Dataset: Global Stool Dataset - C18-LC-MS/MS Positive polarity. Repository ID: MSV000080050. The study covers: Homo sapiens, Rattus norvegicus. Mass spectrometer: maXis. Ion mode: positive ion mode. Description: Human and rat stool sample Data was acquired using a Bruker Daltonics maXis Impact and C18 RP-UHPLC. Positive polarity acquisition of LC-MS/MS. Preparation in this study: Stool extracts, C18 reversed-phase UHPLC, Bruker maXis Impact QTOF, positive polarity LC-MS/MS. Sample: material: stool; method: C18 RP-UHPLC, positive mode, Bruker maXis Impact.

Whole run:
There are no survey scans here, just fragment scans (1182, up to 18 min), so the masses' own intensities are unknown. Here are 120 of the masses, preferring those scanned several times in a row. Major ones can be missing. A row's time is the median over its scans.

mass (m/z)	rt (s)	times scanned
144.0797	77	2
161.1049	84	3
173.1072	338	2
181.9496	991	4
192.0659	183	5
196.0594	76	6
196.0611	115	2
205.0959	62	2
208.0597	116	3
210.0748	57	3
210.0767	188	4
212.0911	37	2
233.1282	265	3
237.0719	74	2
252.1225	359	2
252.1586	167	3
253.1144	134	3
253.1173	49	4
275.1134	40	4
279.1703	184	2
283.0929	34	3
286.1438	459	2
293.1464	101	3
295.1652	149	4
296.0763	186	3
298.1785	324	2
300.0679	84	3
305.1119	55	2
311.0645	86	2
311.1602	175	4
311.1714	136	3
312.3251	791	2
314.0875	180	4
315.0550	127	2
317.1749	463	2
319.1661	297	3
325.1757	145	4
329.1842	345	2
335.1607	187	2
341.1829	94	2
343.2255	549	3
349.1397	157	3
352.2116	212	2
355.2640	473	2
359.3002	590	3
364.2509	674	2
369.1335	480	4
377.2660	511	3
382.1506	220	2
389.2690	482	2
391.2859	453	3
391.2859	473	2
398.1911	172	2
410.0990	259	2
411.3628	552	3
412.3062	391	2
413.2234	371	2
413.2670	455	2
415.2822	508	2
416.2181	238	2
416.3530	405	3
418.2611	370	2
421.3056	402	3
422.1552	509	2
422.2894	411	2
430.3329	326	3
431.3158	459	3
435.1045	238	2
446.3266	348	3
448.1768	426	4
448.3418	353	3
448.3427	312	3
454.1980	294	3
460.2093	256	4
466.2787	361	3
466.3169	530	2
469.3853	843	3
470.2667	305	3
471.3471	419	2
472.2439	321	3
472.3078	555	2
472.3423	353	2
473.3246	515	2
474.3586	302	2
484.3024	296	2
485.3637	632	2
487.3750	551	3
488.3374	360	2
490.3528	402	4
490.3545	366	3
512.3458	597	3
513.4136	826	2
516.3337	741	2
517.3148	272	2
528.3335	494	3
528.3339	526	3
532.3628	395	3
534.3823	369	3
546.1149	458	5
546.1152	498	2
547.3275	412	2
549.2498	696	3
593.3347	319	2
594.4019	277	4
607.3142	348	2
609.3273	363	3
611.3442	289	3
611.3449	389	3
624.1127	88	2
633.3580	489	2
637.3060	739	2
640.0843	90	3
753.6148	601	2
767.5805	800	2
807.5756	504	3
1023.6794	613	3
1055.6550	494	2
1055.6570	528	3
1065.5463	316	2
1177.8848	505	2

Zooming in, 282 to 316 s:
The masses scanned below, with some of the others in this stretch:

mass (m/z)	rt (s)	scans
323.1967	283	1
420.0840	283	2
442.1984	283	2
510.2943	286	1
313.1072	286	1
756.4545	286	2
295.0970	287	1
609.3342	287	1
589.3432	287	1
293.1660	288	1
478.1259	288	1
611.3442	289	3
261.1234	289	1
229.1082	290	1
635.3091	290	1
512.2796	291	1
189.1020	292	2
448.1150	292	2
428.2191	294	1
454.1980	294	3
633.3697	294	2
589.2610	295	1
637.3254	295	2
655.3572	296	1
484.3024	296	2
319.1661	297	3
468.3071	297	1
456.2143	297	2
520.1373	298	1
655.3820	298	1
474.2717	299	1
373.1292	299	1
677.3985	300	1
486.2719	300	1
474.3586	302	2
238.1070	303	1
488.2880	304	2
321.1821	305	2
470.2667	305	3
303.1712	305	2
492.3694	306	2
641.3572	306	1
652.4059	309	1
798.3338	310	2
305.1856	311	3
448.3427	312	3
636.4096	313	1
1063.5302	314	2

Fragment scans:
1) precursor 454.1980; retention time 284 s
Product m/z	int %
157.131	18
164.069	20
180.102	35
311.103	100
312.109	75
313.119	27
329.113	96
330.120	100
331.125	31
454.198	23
No confident match or formula.

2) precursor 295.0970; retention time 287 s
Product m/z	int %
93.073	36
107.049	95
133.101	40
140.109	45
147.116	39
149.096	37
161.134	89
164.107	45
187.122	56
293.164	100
The ion is C18H15O4+. This scan alone may not settle the call. Some main peaks are unassigned, so the spectrum may be mixed.

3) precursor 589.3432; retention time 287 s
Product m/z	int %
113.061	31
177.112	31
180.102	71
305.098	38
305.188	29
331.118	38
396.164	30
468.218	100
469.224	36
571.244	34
Unknown.

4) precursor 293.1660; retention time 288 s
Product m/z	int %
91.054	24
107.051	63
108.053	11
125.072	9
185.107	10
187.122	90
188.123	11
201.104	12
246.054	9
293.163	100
Fragments with one fitting formula: 91.054 C7H7+. Often a marker: 91.054 (benzyl or tropylium); isomers are possible.

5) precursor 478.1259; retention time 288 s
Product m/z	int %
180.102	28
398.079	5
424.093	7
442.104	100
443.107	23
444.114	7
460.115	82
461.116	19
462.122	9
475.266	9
Precursor loses H2O to 460.115, 2 H2O to 442.104.

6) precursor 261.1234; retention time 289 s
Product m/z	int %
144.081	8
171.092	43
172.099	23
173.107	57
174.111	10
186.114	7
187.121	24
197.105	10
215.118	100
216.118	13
C14H17N2O3+; most likely C14H16N2O3 as [M+H]+. No structure assigned. Class: Benzimidazoles.
Annotated peaks: 144.081: C10H10N+ | 171.092: C11H11N2+ (C3H6O3 lost) | 173.107: C11H13N2+ (C3H4O3 lost) | 187.121: C12H15N2+ (C2H2O3 lost) | 215.118: C13H15N2O+ (CH2O2 lost)
Chance of each structure for C14H16N2O3 [M+H]+: 0.13 Cc1cc2nc(C3CCC(C(=O)O)O3)[nH]c2cc1C | 0.04 Cc1cc(C)c2nc(C3CCC(C(=O)O)O3)[nH]c2c1 | 0.83 not listed

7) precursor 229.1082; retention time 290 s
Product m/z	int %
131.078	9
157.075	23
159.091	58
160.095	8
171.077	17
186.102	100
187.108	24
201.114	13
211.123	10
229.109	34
Precursor loses CO to 201.114, HNCO to 186.102. Tentative formulas, best first: C12H13N4O+ 0.30.

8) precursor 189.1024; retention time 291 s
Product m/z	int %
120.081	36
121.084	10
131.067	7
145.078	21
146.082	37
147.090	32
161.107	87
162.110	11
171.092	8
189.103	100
C11H13N2O+; most likely C11H12N2O as [M+H]+. No structure assigned.
Annotated peaks: 120.081: C8H10N+ (C3H3NO lost) | 161.107: C10H13N2+ (CO lost) | 171.092: C11H11N2+ (H2O lost) | 189.103: C11H13N2O+ (precursor)

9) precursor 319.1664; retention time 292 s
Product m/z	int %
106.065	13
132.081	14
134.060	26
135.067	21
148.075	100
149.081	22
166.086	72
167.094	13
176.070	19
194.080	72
C17H23N2O4+; most likely C17H22N2O4 as [M+H]+. No structure assigned.
Annotated peaks: 106.065: C7H8N+ | 132.081: C9H10N+ | 134.060: C8H8NO+ | 148.075: C9H10NO+ | 166.086: C9H12NO2+ | 176.070: C10H10NO2+ | 194.080: C10H12NO3+

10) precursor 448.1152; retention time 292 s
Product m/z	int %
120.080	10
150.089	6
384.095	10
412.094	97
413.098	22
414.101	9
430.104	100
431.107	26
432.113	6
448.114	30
Precursor loses H2O to 430.104, 2 H2O to 412.094. Tentative formulas, best first: C21H20F2N3O4S+ 0.21.

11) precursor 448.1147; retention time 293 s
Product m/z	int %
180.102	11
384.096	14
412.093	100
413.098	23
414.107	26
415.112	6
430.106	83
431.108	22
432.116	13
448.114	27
Precursor loses H2O to 430.106, 2 H2O to 412.093, CH2O2 + H2O to 384.096. Tentative formulas, best first: C23H18N3O7+ 0.31.

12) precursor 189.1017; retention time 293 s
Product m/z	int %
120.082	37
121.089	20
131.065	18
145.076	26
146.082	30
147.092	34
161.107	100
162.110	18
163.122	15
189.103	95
C11H13N2O+; most likely C11H12N2O as [M+H]+. No structure assigned.
Annotated peaks: 145.076: C9H9N2+ (C2H4O lost) | 147.092: C9H11N2+ (C2H2O lost) | 161.107: C10H13N2+ (CO lost) | 189.103: C11H13N2O+ (precursor)
Chance of each structure for C11H12N2O [M+H]+: 0.26 Antipyrine, Cc1cc(=O)n(-c2ccccc2)n1C | 0.74 not listed

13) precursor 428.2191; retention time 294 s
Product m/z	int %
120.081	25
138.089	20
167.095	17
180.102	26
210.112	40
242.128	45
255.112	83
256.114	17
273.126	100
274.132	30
Fragments with one fitting formula: 120.081 C8H10N+. Often a marker: 120.081 (phenylalanine immonium); isomers are possible.

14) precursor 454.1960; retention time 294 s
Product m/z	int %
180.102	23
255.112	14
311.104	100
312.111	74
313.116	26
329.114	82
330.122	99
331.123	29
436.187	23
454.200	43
Precursor loses H2O to 436.187.

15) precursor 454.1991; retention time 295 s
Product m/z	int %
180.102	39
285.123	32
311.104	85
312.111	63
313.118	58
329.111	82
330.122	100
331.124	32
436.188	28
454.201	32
Precursor loses H2O to 436.188. Tentative formulas, best first: C24H28N3O6+ 0.12.

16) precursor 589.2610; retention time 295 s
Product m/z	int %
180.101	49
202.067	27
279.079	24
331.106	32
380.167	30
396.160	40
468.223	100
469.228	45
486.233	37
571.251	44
Precursor loses H2O to 571.251.

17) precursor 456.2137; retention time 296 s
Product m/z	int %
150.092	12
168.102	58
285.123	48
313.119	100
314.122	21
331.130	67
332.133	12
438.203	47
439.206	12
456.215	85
C24H30N3O6+; most likely C24H29N3O6 as [M+H]+. No structure assigned.
Annotated peaks: 150.092: C9H12NO+ | 168.102: C9H14NO2+ | 285.123: C16H17N2O3+ | 313.119: C17H17N2O4+ | 438.203: C24H28N3O5+ (H2O lost) | 456.215: C24H30N3O6+ (precursor)

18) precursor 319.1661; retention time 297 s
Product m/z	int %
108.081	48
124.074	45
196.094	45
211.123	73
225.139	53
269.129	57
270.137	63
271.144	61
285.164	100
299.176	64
Tentative composition C17H23N2O4+. This scan alone may not settle the call.

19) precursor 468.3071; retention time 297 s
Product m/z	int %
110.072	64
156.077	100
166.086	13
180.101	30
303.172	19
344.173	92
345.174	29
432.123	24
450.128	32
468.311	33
The ion is C24H42N3O6+. This scan alone may not settle the call.

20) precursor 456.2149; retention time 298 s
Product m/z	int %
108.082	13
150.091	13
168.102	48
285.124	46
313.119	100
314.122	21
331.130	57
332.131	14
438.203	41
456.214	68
C24H30N3O6+; most likely C24H29N3O6 as [M+H]+. No structure assigned.
Annotated peaks: 150.091: C9H12NO+ | 168.102: C9H14NO2+ | 285.124: C16H17N2O3+ | 438.203: C24H28N3O5+ (H2O lost) | 456.214: C24H30N3O6+ (precursor)

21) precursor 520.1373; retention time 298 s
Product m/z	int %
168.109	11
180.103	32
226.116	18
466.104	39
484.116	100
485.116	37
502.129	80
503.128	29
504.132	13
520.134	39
Precursor loses H2O to 502.129, 2 H2O to 484.116, 3 H2O to 466.104. Tentative formulas, best first: C20H24F2N3O11+ 0.08.

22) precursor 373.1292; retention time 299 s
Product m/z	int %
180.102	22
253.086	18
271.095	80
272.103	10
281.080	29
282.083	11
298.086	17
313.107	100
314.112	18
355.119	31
Tentative composition C20H21O7+.
Annotated peaks: 253.086: C16H13O3+ | 271.095: C16H15O4+ | 281.080: C17H13O4+ (C3H8O3 lost) | 313.107: C18H17O5+ (C2H4O2 lost) | 355.119: C20H19O6+ (H2O lost)

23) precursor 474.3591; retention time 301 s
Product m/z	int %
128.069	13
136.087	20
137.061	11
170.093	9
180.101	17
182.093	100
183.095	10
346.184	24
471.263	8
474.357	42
Tentative composition C29H48NO4+. This scan alone may not settle the call.
Annotated peaks: 128.069: C6H10NO2+ | 180.101: C10H14NO2+ | 474.357: C29H48NO4+ (precursor)

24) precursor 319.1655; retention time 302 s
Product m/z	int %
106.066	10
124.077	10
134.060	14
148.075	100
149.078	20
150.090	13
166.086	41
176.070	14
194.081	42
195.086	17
C17H23N2O4+; most likely C17H22N2O4 as [M+H]+. No structure assigned.
Annotated peaks: 106.066: C7H8N+ | 134.060: C8H8NO+ | 148.075: C9H10NO+ | 150.090: C9H12NO+ | 166.086: C9H12NO2+ | 176.070: C10H10NO2+ | 194.081: C10H12NO3+

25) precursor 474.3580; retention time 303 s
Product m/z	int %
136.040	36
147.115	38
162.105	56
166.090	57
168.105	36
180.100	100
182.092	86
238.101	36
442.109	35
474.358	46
Tentative composition C29H48NO4+. This scan alone may not settle the call. Some main peaks are unassigned, so the spectrum may be mixed.

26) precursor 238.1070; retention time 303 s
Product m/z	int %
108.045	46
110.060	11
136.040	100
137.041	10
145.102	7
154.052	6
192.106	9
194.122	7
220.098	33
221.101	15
C12H16NO4+; most likely C12H15NO4 as [M+H]+. No structure assigned. Class: Benzene and substituted derivatives.
Annotated peaks: 108.045: C6H6NO+ | 110.060: C6H8NO+ | 136.040: C7H6NO2+ | 145.102: C11H13+ (CH3NO4 lost)

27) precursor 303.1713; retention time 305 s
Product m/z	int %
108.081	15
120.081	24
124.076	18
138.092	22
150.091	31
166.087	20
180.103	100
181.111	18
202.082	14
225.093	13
C17H23N2O3+; most likely C17H22N2O3 as [M+H]+. No structure assigned. This scan alone may not settle the call.
Annotated peaks: 108.081: C7H10N+ | 120.081: C8H10N+ | 124.076: C7H10NO+ | 138.092: C8H12NO+ | 150.091: C9H12NO+ | 166.087: C9H12NO2+ | 180.103: C10H14NO2+

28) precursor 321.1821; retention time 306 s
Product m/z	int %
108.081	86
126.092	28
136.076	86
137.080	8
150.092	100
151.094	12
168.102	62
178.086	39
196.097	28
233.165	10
C17H25N2O4+; most likely C17H24N2O4 as [M+H]+. No structure assigned.
Annotated peaks: 108.081: C7H10N+ | 126.092: C7H12NO+ | 136.076: C8H10NO+ | 150.092: C9H12NO+ | 168.102: C9H14NO2+ | 178.086: C10H12NO2+ | 196.097: C10H14NO3+ | 233.165: C14H21N2O+ (C3H4O3 lost)

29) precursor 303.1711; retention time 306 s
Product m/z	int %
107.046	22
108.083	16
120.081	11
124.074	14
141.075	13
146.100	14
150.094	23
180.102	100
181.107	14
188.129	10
Tentative composition C17H23N2O3+.

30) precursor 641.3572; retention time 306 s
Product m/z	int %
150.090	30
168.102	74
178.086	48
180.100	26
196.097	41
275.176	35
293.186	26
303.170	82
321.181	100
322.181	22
Comes out with scan 28, and together they fit one molecule, C17H24N2O4, as [M+H]+ there and [2M+H]+ here. Without that clue: Possibly a dimer of the ion at 321.181.

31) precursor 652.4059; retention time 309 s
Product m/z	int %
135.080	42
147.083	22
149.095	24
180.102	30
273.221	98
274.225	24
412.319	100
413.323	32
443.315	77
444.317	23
Tentative composition C35H58NO10+.
Annotated peaks: 135.080: C9H11O+ | 149.095: C10H13O+ | 180.102: C10H14NO2+ | 273.221: C19H29O+ | 412.319: C27H42NO2+ | 443.315: C28H43O4+

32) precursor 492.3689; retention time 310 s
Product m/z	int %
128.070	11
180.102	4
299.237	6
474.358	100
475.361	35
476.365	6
C29H50NO5+; most likely C29H49NO5 as [M+H]+. No structure assigned. Class: Steroids and steroid derivatives.
Annotated peaks: 128.070: C6H10NO2+ | 180.102: C10H14NO2+ | 299.237: C21H31O+ | 474.358: C29H48NO4+ (H2O lost)

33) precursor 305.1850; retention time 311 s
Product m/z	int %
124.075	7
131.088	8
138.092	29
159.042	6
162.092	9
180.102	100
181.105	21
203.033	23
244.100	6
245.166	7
C17H25N2O3+; most likely C17H24N2O3 as [M+H]+. No structure assigned. This scan alone may not settle the call.
Annotated peaks: 124.075: C7H10NO+ | 138.092: C8H12NO+ | 162.092: C10H12NO+ | 180.102: C10H14NO2+

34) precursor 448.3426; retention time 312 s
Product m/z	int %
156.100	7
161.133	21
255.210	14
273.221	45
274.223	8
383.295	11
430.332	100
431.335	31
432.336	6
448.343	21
The ion is C27H46NO4+. Class: Steroids and steroid derivatives.
Annotated peaks: 161.133: C12H17+ | 255.210: C19H27+ | 273.221: C19H29O+ | 383.295: C26H39O2+ | 430.332: C27H44NO3+ (H2O lost) | 448.343: C27H46NO4+ (precursor)

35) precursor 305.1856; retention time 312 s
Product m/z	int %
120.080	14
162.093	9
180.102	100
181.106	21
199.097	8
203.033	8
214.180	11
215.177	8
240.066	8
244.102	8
C17H25N2O3+; most likely C17H24N2O3 as [M+H]+. No structure assigned. This scan alone may not settle the call.
Annotated peaks: 120.080: C8H10N+ | 180.102: C10H14NO2+ | 215.177: C16H23+ (CH2N2O3 lost)

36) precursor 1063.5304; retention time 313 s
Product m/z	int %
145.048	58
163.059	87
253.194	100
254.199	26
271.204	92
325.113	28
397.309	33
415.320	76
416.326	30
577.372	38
[M+H-H2O]+ of C51H84O24; a weak lead is CC(CCC1(O)OC2CC3C4CC=C5CC(OC6OC(CO)C(OC7OC(CO)C(O)C(O)C7OC7OC(CO)C(O)C(O)C7O)C(O)C6O)CCC5(C)C4CCC3(C)C2C1C)COC1OC(CO)C(O)C(O)C1O or something close to it. Class: Steroids and steroid derivatives.
Annotated peaks: 145.048: C6H9O4+ | 163.059: C6H11O5+ | 253.194: C19H25+ | 271.204: C19H27O+ | 325.113: C12H21O10+ | 397.309: C27H41O2+ | 415.320: C27H43O3+

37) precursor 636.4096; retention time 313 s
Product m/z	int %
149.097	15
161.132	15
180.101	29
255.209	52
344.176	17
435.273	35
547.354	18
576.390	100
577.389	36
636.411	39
C35H58NO9+; most likely C35H57NO9 as [M+H]+. No structure assigned. Class: Steroids and steroid derivatives. This scan alone may not settle the call.
Annotated peaks: 161.132: C12H17+ | 180.101: C10H14NO2+ | 255.209: C19H27+ | 435.273: C25H39O6+ | 576.390: C33H54NO7+ (C2H4O2 lost) | 636.411: C35H58NO9+ (precursor)
Chance of each structure for C35H57NO9 [M+H]+: 0.15 CC(=O)OC1CC(C)CNC12OC1CC3C4CCC5CC(OC6OC(CO)C(O)C(O)C6O)CCC5(C)C4CCC3(C)C1C2C (in silico) | 0.85 not listed

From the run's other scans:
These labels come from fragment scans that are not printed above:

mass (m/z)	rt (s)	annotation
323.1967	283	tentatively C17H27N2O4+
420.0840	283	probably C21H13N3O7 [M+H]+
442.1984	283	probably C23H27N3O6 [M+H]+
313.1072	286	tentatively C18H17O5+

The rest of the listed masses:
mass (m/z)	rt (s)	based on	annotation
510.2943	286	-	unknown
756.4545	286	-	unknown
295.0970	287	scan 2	probably C18H15O4+ (the spectrum may be mixed)
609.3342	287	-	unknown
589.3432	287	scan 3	unknown
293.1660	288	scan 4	unknown
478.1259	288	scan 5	unknown
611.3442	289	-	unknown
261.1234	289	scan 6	probably C14H16N2O3 [M+H]+
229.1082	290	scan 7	unknown
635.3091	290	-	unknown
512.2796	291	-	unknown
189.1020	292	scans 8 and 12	probably C11H12N2O [M+H]+
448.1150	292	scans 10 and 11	unknown
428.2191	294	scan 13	unknown
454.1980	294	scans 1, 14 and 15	unknown
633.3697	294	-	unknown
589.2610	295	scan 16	unknown
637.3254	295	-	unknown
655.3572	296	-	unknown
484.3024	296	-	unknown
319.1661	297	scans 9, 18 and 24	probably C17H22N2O4 [M+H]+
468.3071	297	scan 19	probably C24H42N3O6+
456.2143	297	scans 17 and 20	probably C24H29N3O6 [M+H]+
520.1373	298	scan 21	unknown
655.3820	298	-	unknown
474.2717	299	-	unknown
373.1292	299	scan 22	tentatively C20H21O7+
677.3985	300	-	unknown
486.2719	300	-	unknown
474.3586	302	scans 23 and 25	tentatively C29H48NO4+
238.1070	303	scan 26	probably C12H15NO4 [M+H]+
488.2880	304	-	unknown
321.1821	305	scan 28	probably C17H24N2O4 [M+H]+
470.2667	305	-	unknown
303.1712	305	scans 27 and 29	probably C17H22N2O3 [M+H]+
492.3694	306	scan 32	probably C29H49NO5 [M+H]+
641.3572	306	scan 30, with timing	probably [2M+H]+ of the molecule that gives 321.1821 (C17H24N2O4)
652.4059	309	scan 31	tentatively C35H58NO10+
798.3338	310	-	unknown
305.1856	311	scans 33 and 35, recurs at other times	probably C17H24N2O3 [M+H]+ (perhaps background, or a peak's tail)
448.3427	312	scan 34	C27H46NO4+
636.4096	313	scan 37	probably C35H57NO9 [M+H]+
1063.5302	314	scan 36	tentatively CC(CCC1(O)OC2CC3C4CC=C5CC(OC6OC(CO)C(OC7OC(CO)C(O)C(O)C7OC7OC(CO)C(O)C(O)C7O)C(O)C6O)CCC5(C)C4CCC3(C)C2C1C)COC1OC(CO)C(O)C(O)C1O or an isomer, C51H84O24 [M+H-H2O]+

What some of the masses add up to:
- At 305 s, 2 masses probably come from one molecule, C17H24N2O4: 321.1821 [M+H]+ and 641.3572 [2M+H]+.